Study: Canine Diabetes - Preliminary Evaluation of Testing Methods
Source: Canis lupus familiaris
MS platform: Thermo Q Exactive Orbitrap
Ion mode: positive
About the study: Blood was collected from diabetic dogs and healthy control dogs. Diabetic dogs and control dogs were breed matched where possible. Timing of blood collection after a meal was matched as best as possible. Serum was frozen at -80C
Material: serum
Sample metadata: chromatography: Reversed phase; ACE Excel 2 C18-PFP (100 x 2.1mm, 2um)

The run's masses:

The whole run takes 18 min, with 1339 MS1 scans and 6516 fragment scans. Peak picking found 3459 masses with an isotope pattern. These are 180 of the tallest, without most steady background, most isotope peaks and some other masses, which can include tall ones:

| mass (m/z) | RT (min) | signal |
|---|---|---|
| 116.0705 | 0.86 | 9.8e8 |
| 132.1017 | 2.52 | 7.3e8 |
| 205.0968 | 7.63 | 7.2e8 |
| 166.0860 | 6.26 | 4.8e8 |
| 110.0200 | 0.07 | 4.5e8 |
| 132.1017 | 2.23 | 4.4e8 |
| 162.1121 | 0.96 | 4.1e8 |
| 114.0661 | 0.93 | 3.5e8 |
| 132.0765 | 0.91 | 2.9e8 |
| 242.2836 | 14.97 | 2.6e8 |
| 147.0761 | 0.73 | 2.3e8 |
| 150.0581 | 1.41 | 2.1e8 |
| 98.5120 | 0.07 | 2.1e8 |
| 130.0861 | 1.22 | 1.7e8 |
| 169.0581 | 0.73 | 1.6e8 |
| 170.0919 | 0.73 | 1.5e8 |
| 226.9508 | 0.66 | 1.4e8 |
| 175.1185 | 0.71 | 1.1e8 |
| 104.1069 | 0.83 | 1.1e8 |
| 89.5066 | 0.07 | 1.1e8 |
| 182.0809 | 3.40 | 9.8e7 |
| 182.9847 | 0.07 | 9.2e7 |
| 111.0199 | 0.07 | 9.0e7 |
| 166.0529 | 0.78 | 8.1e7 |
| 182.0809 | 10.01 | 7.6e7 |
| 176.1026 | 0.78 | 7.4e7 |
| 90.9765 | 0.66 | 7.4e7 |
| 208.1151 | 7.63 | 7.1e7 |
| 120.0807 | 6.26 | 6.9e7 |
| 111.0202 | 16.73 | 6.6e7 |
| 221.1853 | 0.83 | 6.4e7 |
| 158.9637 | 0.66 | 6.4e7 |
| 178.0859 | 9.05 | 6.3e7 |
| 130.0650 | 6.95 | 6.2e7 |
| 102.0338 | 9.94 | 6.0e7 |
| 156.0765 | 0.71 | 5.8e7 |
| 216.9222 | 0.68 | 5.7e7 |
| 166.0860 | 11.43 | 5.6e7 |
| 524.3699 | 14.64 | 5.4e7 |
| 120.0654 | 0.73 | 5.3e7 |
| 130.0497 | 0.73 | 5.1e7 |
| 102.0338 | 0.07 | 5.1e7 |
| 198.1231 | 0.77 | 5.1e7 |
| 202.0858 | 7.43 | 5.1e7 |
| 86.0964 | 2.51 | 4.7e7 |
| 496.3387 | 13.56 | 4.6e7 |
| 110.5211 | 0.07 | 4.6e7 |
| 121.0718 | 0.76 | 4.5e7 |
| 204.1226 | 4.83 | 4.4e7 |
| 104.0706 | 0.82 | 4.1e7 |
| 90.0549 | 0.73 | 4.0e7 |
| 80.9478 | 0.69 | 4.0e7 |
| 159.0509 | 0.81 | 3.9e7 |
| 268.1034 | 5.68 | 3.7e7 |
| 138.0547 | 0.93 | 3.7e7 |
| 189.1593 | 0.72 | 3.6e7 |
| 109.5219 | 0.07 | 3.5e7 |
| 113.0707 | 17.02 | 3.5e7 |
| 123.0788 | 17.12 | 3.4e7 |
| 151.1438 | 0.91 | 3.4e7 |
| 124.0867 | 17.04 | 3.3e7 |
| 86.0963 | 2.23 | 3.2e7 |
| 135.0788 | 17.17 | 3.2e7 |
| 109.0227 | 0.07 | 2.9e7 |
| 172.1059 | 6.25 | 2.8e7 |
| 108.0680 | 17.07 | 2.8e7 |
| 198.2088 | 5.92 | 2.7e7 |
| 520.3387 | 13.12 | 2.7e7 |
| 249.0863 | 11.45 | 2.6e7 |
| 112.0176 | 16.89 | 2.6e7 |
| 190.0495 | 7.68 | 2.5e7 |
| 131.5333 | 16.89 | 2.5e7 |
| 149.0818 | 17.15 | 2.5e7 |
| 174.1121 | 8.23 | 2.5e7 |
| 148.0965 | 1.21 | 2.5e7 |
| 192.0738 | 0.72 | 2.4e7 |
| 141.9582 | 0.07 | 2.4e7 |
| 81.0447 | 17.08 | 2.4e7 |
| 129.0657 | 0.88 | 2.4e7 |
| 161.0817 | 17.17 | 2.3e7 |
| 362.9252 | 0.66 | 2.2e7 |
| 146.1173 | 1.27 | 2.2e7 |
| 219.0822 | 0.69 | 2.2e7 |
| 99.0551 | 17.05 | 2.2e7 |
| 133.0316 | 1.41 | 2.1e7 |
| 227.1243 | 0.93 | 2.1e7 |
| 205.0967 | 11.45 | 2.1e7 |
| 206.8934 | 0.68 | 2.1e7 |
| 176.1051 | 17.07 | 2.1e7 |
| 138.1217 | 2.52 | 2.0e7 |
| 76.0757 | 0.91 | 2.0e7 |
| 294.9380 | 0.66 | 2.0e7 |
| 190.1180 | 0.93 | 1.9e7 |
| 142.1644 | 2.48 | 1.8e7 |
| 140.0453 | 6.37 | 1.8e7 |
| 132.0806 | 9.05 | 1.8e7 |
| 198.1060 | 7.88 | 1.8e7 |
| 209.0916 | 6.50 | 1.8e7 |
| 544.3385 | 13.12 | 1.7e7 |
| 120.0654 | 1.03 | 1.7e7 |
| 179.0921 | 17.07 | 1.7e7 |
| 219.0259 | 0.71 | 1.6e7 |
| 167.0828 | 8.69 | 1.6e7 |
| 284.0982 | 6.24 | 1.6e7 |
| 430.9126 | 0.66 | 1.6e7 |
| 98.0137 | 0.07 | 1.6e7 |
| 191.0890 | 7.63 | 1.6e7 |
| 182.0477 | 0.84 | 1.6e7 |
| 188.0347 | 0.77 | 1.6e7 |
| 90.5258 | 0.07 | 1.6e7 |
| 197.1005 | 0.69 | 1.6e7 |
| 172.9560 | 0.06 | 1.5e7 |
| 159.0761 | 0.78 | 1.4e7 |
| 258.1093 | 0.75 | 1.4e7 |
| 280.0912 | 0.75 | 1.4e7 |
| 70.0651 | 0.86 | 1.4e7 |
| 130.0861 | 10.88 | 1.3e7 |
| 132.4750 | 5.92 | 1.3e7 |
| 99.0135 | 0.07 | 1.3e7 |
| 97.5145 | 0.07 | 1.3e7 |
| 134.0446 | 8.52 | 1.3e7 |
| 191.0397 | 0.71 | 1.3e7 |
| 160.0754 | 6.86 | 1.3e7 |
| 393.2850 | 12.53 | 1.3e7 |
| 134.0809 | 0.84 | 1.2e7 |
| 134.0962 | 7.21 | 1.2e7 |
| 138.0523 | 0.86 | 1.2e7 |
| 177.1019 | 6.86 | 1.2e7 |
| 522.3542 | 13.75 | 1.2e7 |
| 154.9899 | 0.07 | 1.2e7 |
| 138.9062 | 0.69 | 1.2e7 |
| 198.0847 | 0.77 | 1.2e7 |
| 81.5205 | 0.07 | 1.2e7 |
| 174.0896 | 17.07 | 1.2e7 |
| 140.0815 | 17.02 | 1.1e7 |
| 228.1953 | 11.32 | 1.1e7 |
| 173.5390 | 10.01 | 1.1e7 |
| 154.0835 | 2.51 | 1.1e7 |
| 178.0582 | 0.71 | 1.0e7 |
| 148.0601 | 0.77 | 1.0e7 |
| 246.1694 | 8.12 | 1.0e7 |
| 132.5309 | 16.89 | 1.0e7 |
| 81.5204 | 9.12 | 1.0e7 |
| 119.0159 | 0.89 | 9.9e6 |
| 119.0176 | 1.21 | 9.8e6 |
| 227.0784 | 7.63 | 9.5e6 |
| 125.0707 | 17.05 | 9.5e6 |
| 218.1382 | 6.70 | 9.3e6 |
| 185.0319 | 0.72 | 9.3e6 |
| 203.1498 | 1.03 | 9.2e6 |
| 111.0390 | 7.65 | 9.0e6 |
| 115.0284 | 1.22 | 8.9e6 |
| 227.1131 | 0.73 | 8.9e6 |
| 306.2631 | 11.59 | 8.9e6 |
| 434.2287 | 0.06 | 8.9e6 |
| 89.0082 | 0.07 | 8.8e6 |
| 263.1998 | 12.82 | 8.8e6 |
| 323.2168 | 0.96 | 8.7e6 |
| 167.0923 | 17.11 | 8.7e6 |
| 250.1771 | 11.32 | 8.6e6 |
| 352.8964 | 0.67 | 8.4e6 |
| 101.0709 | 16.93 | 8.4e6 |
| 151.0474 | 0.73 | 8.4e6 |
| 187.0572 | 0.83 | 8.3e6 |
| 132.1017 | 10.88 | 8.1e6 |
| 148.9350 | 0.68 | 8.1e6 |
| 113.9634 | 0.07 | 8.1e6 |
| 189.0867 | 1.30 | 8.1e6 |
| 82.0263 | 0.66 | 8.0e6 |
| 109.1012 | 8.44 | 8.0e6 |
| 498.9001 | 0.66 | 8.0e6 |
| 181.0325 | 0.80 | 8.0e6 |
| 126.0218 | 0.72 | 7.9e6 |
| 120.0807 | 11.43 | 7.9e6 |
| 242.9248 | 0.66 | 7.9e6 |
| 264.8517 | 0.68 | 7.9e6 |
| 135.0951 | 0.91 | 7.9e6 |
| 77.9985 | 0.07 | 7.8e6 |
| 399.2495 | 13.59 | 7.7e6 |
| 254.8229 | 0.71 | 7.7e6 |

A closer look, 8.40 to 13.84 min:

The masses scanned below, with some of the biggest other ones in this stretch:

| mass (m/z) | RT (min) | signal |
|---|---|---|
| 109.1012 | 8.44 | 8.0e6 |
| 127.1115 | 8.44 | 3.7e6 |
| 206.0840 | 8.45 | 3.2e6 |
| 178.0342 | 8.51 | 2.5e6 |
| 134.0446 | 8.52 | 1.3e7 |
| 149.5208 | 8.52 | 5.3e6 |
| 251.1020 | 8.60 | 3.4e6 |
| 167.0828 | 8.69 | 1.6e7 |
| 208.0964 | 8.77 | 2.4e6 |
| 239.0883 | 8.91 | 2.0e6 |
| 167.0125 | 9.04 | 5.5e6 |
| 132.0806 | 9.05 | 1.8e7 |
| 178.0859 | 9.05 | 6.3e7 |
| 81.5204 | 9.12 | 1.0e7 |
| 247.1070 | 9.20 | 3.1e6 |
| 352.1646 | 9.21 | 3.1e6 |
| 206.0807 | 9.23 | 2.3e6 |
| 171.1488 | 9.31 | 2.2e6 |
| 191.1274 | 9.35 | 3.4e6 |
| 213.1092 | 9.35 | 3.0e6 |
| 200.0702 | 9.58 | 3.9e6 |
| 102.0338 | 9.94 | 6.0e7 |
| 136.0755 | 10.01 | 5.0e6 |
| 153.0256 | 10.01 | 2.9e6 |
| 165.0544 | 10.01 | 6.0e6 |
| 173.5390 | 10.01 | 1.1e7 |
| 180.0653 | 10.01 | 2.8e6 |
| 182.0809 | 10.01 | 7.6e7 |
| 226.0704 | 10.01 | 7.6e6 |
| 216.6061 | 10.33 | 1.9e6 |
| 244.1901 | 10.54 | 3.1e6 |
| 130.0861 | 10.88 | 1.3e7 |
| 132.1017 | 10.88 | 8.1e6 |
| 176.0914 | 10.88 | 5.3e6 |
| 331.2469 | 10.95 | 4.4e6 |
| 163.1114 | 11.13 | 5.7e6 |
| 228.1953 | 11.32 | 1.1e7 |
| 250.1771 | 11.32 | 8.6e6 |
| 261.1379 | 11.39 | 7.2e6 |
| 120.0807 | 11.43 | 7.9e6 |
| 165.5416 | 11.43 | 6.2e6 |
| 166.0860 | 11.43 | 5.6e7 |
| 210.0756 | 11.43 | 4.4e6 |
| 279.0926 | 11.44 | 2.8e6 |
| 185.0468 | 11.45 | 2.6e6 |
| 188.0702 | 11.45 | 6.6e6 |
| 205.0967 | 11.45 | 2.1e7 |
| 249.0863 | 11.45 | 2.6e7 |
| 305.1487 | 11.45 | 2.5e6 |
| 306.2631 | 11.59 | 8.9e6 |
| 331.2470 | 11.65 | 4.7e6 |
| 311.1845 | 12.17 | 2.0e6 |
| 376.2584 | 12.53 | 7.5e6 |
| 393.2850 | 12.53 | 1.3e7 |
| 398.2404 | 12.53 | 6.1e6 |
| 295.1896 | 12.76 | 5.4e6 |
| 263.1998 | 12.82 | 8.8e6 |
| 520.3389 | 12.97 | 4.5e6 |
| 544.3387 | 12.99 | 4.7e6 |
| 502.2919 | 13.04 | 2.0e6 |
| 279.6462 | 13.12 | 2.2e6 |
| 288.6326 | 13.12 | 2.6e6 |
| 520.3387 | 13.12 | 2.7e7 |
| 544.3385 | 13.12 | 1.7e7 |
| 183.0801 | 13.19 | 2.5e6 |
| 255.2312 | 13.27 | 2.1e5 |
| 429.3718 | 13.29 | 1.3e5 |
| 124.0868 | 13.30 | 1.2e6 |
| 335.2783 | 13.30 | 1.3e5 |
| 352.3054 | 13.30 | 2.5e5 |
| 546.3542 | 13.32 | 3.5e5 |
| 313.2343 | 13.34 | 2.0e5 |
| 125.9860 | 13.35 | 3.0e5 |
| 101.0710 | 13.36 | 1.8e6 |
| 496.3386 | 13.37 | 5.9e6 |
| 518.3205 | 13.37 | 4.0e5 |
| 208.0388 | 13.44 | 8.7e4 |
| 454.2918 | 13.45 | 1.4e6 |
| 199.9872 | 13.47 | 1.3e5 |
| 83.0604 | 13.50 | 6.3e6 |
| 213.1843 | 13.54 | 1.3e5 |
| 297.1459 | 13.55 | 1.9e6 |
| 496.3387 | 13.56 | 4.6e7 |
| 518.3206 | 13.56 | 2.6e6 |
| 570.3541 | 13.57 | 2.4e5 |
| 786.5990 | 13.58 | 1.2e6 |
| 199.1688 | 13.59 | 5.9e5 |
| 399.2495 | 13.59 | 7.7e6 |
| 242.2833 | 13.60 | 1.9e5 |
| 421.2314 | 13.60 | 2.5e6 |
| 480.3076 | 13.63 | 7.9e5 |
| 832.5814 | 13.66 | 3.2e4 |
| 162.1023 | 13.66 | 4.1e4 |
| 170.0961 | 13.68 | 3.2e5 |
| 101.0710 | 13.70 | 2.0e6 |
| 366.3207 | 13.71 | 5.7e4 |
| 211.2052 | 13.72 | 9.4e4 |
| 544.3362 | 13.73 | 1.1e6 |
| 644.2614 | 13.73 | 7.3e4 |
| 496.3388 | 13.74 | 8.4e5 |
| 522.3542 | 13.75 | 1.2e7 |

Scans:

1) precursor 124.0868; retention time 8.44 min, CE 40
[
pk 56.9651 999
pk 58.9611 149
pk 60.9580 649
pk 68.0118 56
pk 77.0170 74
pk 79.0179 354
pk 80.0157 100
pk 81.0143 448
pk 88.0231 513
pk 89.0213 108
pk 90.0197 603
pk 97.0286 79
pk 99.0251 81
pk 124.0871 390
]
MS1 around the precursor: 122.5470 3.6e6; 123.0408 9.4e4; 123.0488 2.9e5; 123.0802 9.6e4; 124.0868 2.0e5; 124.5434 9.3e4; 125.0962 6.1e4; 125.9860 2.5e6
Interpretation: Best ion formula, uncertain: C6H10N3+. The call may need more than this one scan. Much of the strong signal is not assigned to this ion.

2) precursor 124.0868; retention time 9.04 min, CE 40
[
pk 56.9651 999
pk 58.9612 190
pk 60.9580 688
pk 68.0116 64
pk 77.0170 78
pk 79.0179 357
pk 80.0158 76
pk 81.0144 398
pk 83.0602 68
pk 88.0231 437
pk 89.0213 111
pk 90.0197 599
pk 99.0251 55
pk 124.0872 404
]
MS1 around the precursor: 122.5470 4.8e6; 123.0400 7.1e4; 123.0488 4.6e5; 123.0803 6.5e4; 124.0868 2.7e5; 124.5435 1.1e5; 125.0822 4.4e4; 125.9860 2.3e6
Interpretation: Best ion formula, uncertain: C6H10N3+. A better scan would help confirm this. Much of the strong signal is not assigned to this ion.

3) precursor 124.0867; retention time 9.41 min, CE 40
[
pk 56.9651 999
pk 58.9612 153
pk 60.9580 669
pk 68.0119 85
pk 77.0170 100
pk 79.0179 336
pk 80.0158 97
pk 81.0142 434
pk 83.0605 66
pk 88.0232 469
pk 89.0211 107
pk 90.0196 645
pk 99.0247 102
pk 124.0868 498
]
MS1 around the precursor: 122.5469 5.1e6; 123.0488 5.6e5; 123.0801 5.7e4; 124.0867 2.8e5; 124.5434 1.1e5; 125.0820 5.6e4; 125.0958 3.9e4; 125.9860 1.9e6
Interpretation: Best ion formula, uncertain: C6H10N3+. This ion alone may not settle the call. Much of the strong signal is not assigned to this ion.

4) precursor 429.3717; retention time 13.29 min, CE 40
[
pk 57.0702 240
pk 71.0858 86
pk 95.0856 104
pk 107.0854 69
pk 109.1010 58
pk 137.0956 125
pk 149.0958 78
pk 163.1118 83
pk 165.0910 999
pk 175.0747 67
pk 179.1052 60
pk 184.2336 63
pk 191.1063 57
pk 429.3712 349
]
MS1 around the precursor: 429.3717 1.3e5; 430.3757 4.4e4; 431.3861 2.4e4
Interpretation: The ion is C29H49O2+. (p = 0.98). Likely class: Prenol lipids.
Fragment ions: m/z 57.0702 C4H9+; m/z 71.0858 C5H11+; m/z 95.0856 C7H11+; m/z 107.0854 C8H11+; m/z 109.1010 C8H13+; m/z 137.0956 C9H13O+; m/z 149.0958 C10H13O+; m/z 163.1118 C11H15O+; m/z 165.0910 C10H13O2+; m/z 175.0747 C11H11O2+; m/z 191.1063 C12H15O2+; m/z 429.3712 C29H49O2+ precursor

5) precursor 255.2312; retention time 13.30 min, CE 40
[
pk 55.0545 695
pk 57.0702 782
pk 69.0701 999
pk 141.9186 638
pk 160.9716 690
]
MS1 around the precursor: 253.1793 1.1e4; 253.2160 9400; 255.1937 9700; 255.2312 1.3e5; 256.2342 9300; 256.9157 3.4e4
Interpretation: The ion is C16H31O2+. (p = 1.00).
Fragment ions: m/z 55.0545 C4H7+; m/z 57.0702 C4H9+; m/z 69.0701 C5H9+

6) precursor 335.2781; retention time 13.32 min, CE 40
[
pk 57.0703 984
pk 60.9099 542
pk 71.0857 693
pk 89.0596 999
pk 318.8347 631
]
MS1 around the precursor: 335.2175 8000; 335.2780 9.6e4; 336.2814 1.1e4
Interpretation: Tentatively 2-[2-[2-(2-decoxyethoxy)ethoxy]ethoxy]ethanol, CCCCCCCCCCOCCOCCOCCOCCO or a related isomer (C18H38O5, [M+H]+). (p = 0.51).
Chance of each structure for C18H38O5 [M+H]+: 2-[2-[2-(2-decoxyethoxy)ethoxy]ethoxy]ethanol, CCCCCCCCCCOCCOCCOCCOCCO, p=42%; 2-[2-(2-dodecylperoxyethoxy)ethoxy]ethanol, CCCCCCCCCCCCOOCCOCCOCCO, p=14%; 2-[2-[2-[2-(6-methylnonoxy)ethoxy]ethoxy]ethoxy]ethanol, CCCC(C)CCCCCOCCOCCOCCOCCO, p=3%; not listed, p=41%
Fragment ions: m/z 57.0703 C4H9+; m/z 71.0857 C5H11+

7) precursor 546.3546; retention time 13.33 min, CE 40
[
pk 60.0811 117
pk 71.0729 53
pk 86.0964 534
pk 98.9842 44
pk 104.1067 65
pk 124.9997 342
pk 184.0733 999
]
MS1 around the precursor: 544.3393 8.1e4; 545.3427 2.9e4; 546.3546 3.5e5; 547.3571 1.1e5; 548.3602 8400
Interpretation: Level 3: LPC 20:3 | C28H52NO7P | [M+H]+.
Fragment ions: m/z 60.0811 C3H10N+; m/z 86.0964 C5H12N+; m/z 98.9842 H4O4P+; m/z 104.1067 C5H14NO+; m/z 124.9997 C2H6O4P+; m/z 184.0733 C5H15NO4P+

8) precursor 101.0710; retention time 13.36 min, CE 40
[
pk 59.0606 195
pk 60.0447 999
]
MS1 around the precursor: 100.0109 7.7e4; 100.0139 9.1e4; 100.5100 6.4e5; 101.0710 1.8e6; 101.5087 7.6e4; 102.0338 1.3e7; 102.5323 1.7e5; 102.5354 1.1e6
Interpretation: The ion is C4H9N2O+. (p = 1.00).
Fragment ions: m/z 59.0606 C2H7N2+ loss of C2H2O; m/z 60.0447 C2H6NO+ loss of C2H3N

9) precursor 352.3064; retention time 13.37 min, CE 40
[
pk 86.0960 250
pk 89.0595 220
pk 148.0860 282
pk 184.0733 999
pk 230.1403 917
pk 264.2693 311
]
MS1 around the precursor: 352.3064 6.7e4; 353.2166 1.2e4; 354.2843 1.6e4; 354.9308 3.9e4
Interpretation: Unassigned.

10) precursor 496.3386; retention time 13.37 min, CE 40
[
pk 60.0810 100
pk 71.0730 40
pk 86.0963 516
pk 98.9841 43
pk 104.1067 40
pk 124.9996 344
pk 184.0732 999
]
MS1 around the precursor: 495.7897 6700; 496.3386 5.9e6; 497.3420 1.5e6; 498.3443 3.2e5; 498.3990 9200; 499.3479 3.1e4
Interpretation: Level 3: LPC 16:0 | C24H50NO7P | [M+H]+. Branching and the place of the chain on the backbone are not determined.
Fragment ions: m/z 60.0810 C3H10N+; m/z 86.0963 C5H12N+; m/z 98.9841 H4O4P+; m/z 104.1067 C5H14NO+; m/z 124.9996 C2H6O4P+; m/z 184.0732 C5H15NO4P+

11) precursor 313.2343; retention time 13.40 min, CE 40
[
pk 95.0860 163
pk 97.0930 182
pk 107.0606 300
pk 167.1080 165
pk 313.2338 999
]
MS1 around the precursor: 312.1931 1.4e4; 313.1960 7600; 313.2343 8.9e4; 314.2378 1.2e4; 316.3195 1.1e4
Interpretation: Best ion formula, uncertain: C16H34NaO4+. This ion alone may not settle the call.

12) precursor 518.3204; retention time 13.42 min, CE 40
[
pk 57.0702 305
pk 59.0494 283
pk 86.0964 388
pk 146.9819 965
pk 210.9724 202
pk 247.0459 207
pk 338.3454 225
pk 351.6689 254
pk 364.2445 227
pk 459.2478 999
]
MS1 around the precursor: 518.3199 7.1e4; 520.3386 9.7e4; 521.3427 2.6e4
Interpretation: Elutes with scan 10, and the two masses fit one molecule, C24H50NO7P, as [M+H]+ there and [M+Na]+ here. A weak lead: LPC 16:0, C24H50NO7P, [M+Na]+. (p = 0.66).
Fragment ions: m/z 57.0702 C4H9+; m/z 59.0494 C3H7O+; m/z 86.0964 C5H12N+; m/z 146.9819 C2H5NaO4P+; m/z 459.2478 C21H41NaO7P+ loss of C3H9N

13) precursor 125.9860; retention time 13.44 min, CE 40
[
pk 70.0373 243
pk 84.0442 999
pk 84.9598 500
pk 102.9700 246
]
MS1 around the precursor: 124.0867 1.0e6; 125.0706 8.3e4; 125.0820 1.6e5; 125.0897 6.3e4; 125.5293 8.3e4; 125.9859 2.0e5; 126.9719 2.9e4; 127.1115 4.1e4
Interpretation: Reads as inorganic or metal-containing ion. A better scan would help confirm this. (p = 0.78)

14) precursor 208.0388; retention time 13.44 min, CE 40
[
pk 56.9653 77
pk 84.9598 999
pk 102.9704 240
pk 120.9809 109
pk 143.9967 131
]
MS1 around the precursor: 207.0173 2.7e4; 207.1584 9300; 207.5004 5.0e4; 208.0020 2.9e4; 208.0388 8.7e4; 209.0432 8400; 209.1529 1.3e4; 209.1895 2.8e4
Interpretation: Reads as inorganic or metal-containing ion. (p = 0.80)

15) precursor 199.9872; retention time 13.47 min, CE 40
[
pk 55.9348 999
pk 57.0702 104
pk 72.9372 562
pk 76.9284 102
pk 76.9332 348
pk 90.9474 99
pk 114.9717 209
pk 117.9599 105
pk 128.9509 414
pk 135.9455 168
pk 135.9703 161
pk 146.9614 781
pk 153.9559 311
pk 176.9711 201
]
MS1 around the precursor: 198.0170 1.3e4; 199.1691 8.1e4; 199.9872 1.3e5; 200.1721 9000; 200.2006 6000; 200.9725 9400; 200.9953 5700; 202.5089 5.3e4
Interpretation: Reads as inorganic or metal-containing ion. (p = 0.80)

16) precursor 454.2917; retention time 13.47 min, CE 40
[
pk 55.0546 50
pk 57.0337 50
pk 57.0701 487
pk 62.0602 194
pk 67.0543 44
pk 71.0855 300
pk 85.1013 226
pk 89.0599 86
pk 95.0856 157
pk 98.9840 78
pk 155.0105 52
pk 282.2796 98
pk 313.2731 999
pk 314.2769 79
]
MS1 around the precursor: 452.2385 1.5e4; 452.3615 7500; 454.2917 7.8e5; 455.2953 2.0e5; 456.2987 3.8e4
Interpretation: Level 3: LPE 16:0 | C21H44NO7P | [M+H]+.
Fragment ions: m/z 55.0546 C4H7+; m/z 57.0337 C3H5O+; m/z 57.0701 C4H9+; m/z 62.0602 C2H8NO+; m/z 67.0543 C5H7+; m/z 71.0855 C5H11+; m/z 85.1013 C6H13+; m/z 89.0599 C4H9O2+; m/z 95.0856 C7H11+; m/z 98.9840 H4O4P+; m/z 155.0105 C3H8O5P+; m/z 282.2796 C18H36NO+; m/z 313.2731 C19H37O3+

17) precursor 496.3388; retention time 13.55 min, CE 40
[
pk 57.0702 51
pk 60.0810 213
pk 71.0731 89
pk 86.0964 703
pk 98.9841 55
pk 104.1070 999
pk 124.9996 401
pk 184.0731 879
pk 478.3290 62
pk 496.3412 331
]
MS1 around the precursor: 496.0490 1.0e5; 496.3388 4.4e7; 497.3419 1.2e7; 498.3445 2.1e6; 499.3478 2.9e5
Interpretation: Lipid: LPC 16:0 (C24H50NO7P, [M+H]+).
Fragment ions: m/z 57.0702 C4H9+; m/z 60.0810 C3H10N+; m/z 86.0964 C5H12N+; m/z 98.9841 H4O4P+; m/z 104.1070 C5H14NO+; m/z 124.9996 C2H6O4P+; m/z 184.0731 C5H15NO4P+; m/z 478.3290 C24H49NO6P+ loss of H2O; m/z 496.3412 C24H51NO7P+ precursor

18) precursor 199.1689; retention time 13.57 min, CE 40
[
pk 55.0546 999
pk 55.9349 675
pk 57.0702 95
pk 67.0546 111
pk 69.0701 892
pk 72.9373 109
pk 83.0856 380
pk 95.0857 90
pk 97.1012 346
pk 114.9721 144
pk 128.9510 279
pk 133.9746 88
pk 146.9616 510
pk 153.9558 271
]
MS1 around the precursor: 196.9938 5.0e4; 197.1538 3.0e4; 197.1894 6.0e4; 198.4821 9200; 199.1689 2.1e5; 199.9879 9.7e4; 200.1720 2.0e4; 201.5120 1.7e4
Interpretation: The ion is C12H23O2+. (p = 0.99).
Chance of each structure for C12H22O2 [M+H]+: Citronellyl acetate, CC(=O)OCCC(C)CCC=C(C)C, p=21%; 3Z-Decenyl acetate, CCCCCCC=CCCOC(C)=O, p=12%; Citronellyloxyacetaldehyde, CC(C)=CCCC(C)CCOCC=O, p=3%; not listed, p=64%
Fragment ions: m/z 55.0546 C4H7+; m/z 57.0702 C4H9+; m/z 67.0546 C5H7+; m/z 69.0701 C5H9+; m/z 83.0856 C6H11+; m/z 95.0857 C7H11+; m/z 97.1012 C7H13+

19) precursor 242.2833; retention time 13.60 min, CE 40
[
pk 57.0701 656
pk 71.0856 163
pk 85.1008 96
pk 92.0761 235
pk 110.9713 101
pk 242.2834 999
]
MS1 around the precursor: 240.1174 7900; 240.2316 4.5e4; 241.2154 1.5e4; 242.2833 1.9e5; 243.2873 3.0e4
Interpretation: The ion is C16H36N+. (p = 1.00).
Fragment ions: m/z 57.0701 C4H9+; m/z 71.0856 C5H11+; m/z 85.1008 C6H13+; m/z 242.2834 C16H36N+ precursor

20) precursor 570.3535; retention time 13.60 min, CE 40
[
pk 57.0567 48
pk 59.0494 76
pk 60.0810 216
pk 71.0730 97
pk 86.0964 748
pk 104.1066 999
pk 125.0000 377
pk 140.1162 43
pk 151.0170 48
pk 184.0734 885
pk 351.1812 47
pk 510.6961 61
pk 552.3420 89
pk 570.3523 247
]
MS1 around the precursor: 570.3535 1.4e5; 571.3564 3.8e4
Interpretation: Level 3: LPC 22:5 | C30H52NO7P | [M+H]+.
Fragment ions: m/z 59.0494 C3H7O+; m/z 60.0810 C3H10N+; m/z 86.0964 C5H12N+; m/z 104.1066 C5H14NO+; m/z 125.0000 C2H6O4P+; m/z 184.0734 C5H15NO4P+; m/z 570.3523 C30H53NO7P+ precursor

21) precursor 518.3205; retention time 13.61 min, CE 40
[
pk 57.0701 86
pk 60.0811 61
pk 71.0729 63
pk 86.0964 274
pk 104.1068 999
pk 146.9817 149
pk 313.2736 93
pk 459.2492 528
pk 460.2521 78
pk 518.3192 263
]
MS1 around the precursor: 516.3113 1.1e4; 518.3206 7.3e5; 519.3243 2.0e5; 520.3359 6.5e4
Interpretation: Comes out with scan 17, and the two masses fit one molecule, C24H50NO7P, as [M+H]+ there and [M+Na]+ here. LPC 16:0, C24H50NO7P, [M+Na]+ (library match).
Fragment ions: m/z 57.0701 C4H9+; m/z 60.0811 C3H10N+; m/z 86.0964 C5H12N+; m/z 104.1068 C5H14NO+; m/z 146.9817 C2H5NaO4P+; m/z 313.2736 C19H37O3+; m/z 459.2492 C21H41NaO7P+ loss of C3H9N; m/z 518.3192 C24H50NNaO7P+ precursor

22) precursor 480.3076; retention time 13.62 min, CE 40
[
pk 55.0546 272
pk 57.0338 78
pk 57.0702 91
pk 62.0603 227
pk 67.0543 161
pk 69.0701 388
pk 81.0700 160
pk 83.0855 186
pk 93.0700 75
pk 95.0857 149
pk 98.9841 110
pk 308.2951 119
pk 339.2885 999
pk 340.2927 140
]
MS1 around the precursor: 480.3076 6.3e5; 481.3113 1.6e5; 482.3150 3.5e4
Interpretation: Fragments are those of a lysophosphatidylethanolamine. Mass fits LPE 18:1, C23H46NO7P, as [M+H]+.
Fragment ions: m/z 55.0546 C4H7+; m/z 57.0338 C3H5O+; m/z 57.0702 C4H9+; m/z 62.0603 C2H8NO+; m/z 67.0543 C5H7+; m/z 69.0701 C5H9+; m/z 81.0700 C6H9+; m/z 83.0855 C6H11+; m/z 93.0700 C7H9+; m/z 95.0857 C7H11+; m/z 98.9841 H4O4P+; m/z 308.2951 C20H38NO+; m/z 339.2885 C21H39O3+

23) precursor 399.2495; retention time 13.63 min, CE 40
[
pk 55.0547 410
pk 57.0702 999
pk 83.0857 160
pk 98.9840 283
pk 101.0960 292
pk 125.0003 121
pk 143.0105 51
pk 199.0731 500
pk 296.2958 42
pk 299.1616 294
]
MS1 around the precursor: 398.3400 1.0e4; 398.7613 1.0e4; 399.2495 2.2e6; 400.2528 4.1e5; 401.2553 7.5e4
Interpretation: Best structure, with high confidence: Tri(butoxyethyl)phosphate, CCCCOCCOP(=O)(OCCOCCCC)OCCOCCCC (C18H39O7P, [M+H]+). (p = 0.96).
Chance of each structure for C18H39O7P [M+H]+: Tri(butoxyethyl)phosphate, CCCCOCCOP(=O)(OCCOCCCC)OCCOCCCC, p=96%; not listed, p=4%
Fragment ions: m/z 55.0547 C4H7+; m/z 57.0702 C4H9+; m/z 83.0857 C6H11+; m/z 98.9840 H4O4P+; m/z 101.0960 C6H13O+; m/z 125.0003 C2H6O4P+; m/z 143.0105 C2H8O5P+; m/z 199.0731 C6H16O5P+; m/z 299.1616 C12H28O6P+

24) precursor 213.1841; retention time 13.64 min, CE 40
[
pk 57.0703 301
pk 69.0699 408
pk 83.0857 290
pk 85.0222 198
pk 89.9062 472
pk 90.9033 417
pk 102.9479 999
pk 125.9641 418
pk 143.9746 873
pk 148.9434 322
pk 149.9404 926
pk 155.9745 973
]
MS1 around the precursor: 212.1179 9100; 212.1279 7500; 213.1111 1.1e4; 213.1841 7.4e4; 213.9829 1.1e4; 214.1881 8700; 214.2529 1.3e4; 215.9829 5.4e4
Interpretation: Reads as inorganic or metal-containing ion. (p = 0.80)

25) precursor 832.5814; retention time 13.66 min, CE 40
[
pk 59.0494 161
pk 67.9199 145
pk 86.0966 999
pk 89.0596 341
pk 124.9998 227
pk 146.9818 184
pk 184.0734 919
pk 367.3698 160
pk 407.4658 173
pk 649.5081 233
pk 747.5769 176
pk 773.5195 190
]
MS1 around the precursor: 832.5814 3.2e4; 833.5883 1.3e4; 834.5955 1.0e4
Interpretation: The ion is C46H84NNaO8P+. This ion alone may not settle the call. (p = 0.97).
Fragment ions: m/z 59.0494 C3H7O+; m/z 86.0966 C5H12N+; m/z 146.9818 C2H5NaO4P+

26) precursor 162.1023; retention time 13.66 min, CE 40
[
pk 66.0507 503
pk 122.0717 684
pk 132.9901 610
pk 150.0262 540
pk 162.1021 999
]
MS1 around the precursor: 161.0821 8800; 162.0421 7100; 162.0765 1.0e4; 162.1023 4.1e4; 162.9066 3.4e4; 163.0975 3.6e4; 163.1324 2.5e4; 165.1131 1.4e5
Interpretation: Best ion formula, uncertain: C9H12N3+.

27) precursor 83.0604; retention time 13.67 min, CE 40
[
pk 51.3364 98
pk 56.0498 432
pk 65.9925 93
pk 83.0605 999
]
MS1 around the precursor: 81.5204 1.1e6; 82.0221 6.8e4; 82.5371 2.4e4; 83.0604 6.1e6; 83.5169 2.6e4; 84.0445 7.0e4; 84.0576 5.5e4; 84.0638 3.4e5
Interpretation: The ion is C4H7N2+. A better scan would help confirm this. (p = 0.98).
Chance of each structure for C4H6N2 [M+H]+: Fomepizole, Cc1cn[nH]c1, p=19%; 1-Methylimidazole, Cn1ccnc1, p=4%; not listed, p=77%
Fragment ions: m/z 56.0498 C3H6N+ loss of HCN; m/z 83.0605 C4H7N2+ precursor

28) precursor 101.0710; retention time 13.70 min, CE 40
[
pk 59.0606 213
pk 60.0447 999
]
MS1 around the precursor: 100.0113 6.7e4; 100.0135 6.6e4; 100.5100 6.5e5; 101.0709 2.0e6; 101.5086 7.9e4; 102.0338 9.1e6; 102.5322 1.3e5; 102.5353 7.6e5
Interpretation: The ion is C4H9N2O+. (p = 1.00).
Fragment ions: m/z 59.0606 C2H7N2+ loss of C2H2O; m/z 60.0447 C2H6NO+ loss of C2H3N

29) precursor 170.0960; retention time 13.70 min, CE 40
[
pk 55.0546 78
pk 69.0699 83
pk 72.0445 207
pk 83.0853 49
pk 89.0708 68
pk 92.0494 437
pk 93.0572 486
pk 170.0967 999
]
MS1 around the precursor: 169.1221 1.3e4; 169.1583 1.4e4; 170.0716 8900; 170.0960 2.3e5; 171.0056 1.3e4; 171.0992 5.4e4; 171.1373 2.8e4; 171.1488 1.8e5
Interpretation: The ion is C12H12N+. (p = 1.00).
Fragment ions: m/z 55.0546 C4H7+; m/z 92.0494 C6H6N+ loss of C6H6; m/z 93.0572 C6H7N+•; m/z 170.0967 C12H12N+ precursor

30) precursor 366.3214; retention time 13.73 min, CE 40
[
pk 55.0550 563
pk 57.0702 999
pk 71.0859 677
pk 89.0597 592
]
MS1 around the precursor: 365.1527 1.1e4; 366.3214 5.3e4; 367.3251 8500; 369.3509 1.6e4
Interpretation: Best ion formula, uncertain: C19H44NO5+. (p = 0.53).
Chance of each structure for C19H40O5 [M+NH4]+: 2-[2-[2-(2-undecoxyethoxy)ethoxy]ethoxy]ethanol, CCCCCCCCCCCOCCOCCOCCOCCO, p=42%; not listed, p=58%
Fragment ions: m/z 55.0550 C4H7+; m/z 57.0702 C4H9+; m/z 71.0859 C5H11+

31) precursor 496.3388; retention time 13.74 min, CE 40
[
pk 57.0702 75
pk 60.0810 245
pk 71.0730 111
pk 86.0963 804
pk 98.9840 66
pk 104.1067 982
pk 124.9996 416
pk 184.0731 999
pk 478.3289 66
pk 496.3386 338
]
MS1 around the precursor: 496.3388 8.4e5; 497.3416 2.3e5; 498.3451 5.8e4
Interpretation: lysophosphatidylcholine; LPC 16:0; C24H50NO7P; [M+H]+.
Fragment ions: m/z 57.0702 C4H9+; m/z 60.0810 C3H10N+; m/z 86.0963 C5H12N+; m/z 98.9840 H4O4P+; m/z 104.1067 C5H14NO+; m/z 124.9996 C2H6O4P+; m/z 184.0731 C5H15NO4P+; m/z 478.3289 C24H49NO6P+ loss of H2O; m/z 496.3386 C24H51NO7P+ precursor

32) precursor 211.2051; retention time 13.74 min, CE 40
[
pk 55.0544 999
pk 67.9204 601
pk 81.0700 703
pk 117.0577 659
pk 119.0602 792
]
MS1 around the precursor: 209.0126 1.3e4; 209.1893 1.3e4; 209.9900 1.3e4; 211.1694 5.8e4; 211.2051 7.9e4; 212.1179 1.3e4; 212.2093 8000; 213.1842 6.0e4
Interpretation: Best ion formula, uncertain: C14H27O+. Much of the strong signal is not assigned to this ion.

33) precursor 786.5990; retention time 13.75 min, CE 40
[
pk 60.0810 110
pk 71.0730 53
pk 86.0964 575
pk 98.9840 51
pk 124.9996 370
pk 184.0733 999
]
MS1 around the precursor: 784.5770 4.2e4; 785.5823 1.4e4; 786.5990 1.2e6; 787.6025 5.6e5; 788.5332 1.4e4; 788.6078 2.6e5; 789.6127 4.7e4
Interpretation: phosphatidylcholine; PC 36:2; C44H84NO8P; [M+H]+.
Fragment ions: m/z 60.0810 C3H10N+; m/z 86.0964 C5H12N+; m/z 98.9840 H4O4P+; m/z 124.9996 C2H6O4P+; m/z 184.0733 C5H15NO4P+

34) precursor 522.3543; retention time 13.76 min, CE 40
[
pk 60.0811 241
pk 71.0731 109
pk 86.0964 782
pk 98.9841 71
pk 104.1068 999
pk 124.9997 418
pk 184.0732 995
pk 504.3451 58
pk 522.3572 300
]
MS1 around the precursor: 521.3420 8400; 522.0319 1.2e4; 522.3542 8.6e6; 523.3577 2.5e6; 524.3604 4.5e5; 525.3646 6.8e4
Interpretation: lysophosphatidylcholine; LPC 18:1; C26H52NO7P; [M+H]+.
Fragment ions: m/z 60.0811 C3H10N+; m/z 86.0964 C5H12N+; m/z 98.9841 H4O4P+; m/z 104.1068 C5H14NO+; m/z 124.9997 C2H6O4P+; m/z 184.0732 C5H15NO4P+; m/z 504.3451 C26H51NO6P+ loss of H2O; m/z 522.3572 C26H53NO7P+ precursor

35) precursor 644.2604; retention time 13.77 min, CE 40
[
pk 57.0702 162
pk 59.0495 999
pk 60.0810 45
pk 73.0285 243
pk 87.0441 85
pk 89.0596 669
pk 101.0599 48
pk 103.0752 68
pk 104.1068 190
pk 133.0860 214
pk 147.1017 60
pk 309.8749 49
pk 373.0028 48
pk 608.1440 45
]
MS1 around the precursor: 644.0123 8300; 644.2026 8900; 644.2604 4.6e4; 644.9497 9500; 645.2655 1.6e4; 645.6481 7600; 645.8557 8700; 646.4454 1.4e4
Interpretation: No confident match or formula.

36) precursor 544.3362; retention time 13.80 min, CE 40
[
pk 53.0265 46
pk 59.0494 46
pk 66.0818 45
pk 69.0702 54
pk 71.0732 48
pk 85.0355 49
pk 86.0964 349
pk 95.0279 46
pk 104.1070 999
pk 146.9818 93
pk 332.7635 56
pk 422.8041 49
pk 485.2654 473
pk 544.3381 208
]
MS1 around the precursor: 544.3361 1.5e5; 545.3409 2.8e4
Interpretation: Comes out with scan 34, and together they fit one molecule, C26H52NO7P, as [M+H]+ there and [M+Na]+ here. So this ion is probably C26H52NNaO7P+.
Fragment ions: m/z 59.0494 C3H7O+; m/z 69.0702 C5H9+; m/z 86.0964 C5H12N+; m/z 104.1070 C5H14NO+; m/z 146.9818 C2H5NaO4P+; m/z 544.3381 C26H52NNaO7P+ precursor

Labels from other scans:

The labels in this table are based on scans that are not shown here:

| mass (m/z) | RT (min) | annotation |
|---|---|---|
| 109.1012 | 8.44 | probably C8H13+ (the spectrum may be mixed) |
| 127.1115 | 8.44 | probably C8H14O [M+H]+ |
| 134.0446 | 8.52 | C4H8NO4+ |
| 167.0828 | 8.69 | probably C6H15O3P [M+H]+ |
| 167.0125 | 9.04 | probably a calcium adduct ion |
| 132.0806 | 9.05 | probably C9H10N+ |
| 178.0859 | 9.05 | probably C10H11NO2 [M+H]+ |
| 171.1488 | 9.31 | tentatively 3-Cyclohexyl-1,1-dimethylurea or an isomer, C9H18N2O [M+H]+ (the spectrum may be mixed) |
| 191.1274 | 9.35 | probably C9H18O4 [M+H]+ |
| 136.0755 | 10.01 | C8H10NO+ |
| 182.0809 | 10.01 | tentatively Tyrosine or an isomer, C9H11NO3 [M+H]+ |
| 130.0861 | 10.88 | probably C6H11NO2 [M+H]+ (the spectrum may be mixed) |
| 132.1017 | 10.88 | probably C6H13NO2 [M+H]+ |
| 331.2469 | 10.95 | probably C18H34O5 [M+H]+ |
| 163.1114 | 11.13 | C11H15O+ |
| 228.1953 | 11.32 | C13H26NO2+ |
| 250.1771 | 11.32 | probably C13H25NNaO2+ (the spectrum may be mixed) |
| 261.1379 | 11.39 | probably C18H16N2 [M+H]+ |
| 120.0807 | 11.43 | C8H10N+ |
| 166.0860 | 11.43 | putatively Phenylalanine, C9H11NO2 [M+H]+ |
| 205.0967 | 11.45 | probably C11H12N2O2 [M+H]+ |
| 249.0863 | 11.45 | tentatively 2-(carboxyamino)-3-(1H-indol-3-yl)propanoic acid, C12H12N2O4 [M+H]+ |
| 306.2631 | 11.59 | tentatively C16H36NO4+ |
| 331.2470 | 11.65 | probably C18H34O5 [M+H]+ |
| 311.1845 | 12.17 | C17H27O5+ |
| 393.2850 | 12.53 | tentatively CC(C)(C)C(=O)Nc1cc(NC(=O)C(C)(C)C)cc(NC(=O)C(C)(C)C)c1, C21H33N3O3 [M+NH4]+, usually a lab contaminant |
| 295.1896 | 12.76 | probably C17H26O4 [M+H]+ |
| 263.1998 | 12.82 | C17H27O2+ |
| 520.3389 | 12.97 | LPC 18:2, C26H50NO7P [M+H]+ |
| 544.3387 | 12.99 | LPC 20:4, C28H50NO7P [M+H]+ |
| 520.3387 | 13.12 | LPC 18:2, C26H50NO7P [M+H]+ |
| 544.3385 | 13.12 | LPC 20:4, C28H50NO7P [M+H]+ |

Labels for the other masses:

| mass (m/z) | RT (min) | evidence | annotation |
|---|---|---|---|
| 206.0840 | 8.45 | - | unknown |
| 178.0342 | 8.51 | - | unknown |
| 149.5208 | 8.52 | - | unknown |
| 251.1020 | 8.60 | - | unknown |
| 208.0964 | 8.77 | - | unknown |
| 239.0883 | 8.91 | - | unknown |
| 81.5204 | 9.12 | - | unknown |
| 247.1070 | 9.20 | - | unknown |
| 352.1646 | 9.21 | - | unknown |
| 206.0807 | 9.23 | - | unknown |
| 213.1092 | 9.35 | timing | probably [M+Na]+ of the molecule that gives 191.1274 (C9H18O4) |
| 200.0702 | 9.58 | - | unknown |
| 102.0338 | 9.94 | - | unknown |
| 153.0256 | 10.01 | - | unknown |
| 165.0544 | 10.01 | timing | probably [M+H-NH3]+ of the molecule that gives 182.0809 (tentatively Tyrosine or an isomer) |
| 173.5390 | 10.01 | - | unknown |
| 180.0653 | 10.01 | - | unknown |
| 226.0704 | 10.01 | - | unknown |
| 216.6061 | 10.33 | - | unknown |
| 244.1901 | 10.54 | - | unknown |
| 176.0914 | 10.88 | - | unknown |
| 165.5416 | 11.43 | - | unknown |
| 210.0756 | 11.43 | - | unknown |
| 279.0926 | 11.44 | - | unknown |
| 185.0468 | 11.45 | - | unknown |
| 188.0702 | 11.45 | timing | probably [M+H-NH3]+ of the molecule that gives 205.0967 (C11H12N2O2) |
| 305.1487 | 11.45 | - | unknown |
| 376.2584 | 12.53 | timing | probably [M+H]+ of the molecule that gives 393.2850 (C21H33N3O3), usually a lab contaminant |
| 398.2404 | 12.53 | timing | probably [M+Na]+ of the molecule that gives 393.2850 (C21H33N3O3), usually a lab contaminant |
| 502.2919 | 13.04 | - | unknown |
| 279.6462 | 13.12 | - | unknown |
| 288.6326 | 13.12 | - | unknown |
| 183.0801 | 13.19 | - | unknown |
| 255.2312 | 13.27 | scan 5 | C16H31O2+ |
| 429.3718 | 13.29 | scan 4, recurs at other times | C29H49O2+ (perhaps background, or a peak's tail) |
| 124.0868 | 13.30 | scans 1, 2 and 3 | tentatively C6H10N3+ (the spectrum may be mixed) |
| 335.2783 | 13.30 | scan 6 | tentatively 2-[2-[2-(2-decoxyethoxy)ethoxy]ethoxy]ethanol or an isomer, C18H38O5 [M+H]+, usually a lab contaminant |
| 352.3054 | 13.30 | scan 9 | unknown |
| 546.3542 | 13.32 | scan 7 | LPC 20:3, C28H52NO7P [M+H]+ |
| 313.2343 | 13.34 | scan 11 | tentatively C16H34NaO4+ |
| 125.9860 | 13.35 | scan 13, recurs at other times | probably an inorganic or metal-containing ion (perhaps background, or a peak's tail) |
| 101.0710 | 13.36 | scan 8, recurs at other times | C4H9N2O+ (perhaps background, or a peak's tail) |
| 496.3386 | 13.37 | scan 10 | LPC 16:0, C24H50NO7P [M+H]+ |
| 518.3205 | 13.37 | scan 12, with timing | probably [M+Na]+ of the molecule that gives 496.3386 (LPC 16:0) |
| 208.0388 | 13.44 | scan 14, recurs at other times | probably an inorganic or metal-containing ion (perhaps background, or a peak's tail) |
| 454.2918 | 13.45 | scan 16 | LPE 16:0, C21H44NO7P [M+H]+ |
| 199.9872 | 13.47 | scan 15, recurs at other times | probably an inorganic or metal-containing ion (perhaps background, or a peak's tail) |
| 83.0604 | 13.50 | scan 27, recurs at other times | probably C4H7N2+ (perhaps background, or a peak's tail) |
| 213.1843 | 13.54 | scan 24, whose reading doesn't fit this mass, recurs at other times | unknown (perhaps background, or a peak's tail) |
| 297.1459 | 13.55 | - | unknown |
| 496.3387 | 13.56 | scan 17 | LPC 16:0, C24H50NO7P [M+H]+ |
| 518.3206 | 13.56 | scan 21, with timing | probably [M+Na]+ of the molecule that gives 496.3387 (LPC 16:0) |
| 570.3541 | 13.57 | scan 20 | LPC 22:5, C30H52NO7P [M+H]+ |
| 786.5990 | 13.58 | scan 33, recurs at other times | PC 36:2, C44H84NO8P [M+H]+ (perhaps background, or a peak's tail) |
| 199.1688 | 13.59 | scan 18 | C12H23O2+ |
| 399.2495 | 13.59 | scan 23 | Tri(butoxyethyl)phosphate, C18H39O7P [M+H]+, usually a lab contaminant |
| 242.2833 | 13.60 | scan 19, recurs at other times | C16H36N+ (perhaps background, or a peak's tail) |
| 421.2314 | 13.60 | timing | probably [M+Na]+ of the molecule that gives 399.2495 (Tri(butoxyethyl)phosphate), usually a lab contaminant |
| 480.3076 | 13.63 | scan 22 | LPE 18:1, C23H46NO7P [M+H]+ |
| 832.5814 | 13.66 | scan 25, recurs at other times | probably C46H84NNaO8P+ (perhaps background, or a peak's tail) |
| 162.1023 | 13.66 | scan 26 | tentatively C9H12N3+ |
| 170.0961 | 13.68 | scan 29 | C12H12N+ |
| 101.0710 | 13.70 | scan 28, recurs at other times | C4H9N2O+ (perhaps background, or a peak's tail) |
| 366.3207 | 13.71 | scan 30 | tentatively C19H44NO5+ |
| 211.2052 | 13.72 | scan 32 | tentatively C14H27O+ (the spectrum may be mixed) |
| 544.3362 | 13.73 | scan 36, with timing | probably [M+Na]+ of the molecule that gives 522.3542 (LPC 18:1) |
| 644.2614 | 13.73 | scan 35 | unknown |
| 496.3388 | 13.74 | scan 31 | LPC 16:0, C24H50NO7P [M+H]+ |
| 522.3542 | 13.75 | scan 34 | LPC 18:1, C26H52NO7P [M+H]+ |

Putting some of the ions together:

- At 9.35 min, 2 masses probably come from one molecule, C9H18O4: 191.1274 [M+H]+ and 213.1092 [M+Na]+.
- At 10.01 min, 2 masses probably come from one molecule, tentatively Tyrosine or an isomer (C9H11NO3): 182.0809 [M+H]+ and 165.0544 [M+H-NH3]+.
- At 11.45 min, 2 masses probably come from one molecule, C11H12N2O2: 205.0967 [M+H]+ and 188.0702 [M+H-NH3]+.
- At 12.53 min, 3 masses probably come from one molecule, tentatively CC(C)(C)C(=O)Nc1cc(NC(=O)C(C)(C)C)cc(NC(=O)C(C)(C)C)c1 (C21H33N3O3), usually a lab contaminant: 393.2850 [M+NH4]+, 376.2584 [M+H]+ and 398.2404 [M+Na]+.
- At 13.37 min, 2 masses probably come from one molecule, LPC 16:0 (C24H50NO7P): 496.3386 [M+H]+ and 518.3205 [M+Na]+.
- At 13.56 min, 2 masses probably come from one molecule, LPC 16:0 (C24H50NO7P): 496.3387 [M+H]+ and 518.3206 [M+Na]+.
- At 13.59 min, 2 masses probably come from one molecule, Tri(butoxyethyl)phosphate (C18H39O7P), usually a lab contaminant: 399.2495 [M+H]+ and 421.2314 [M+Na]+.
- At 13.75 min, 2 masses probably come from one molecule, LPC 18:1 (C26H52NO7P): 522.3542 [M+H]+ and 544.3362 [M+Na]+.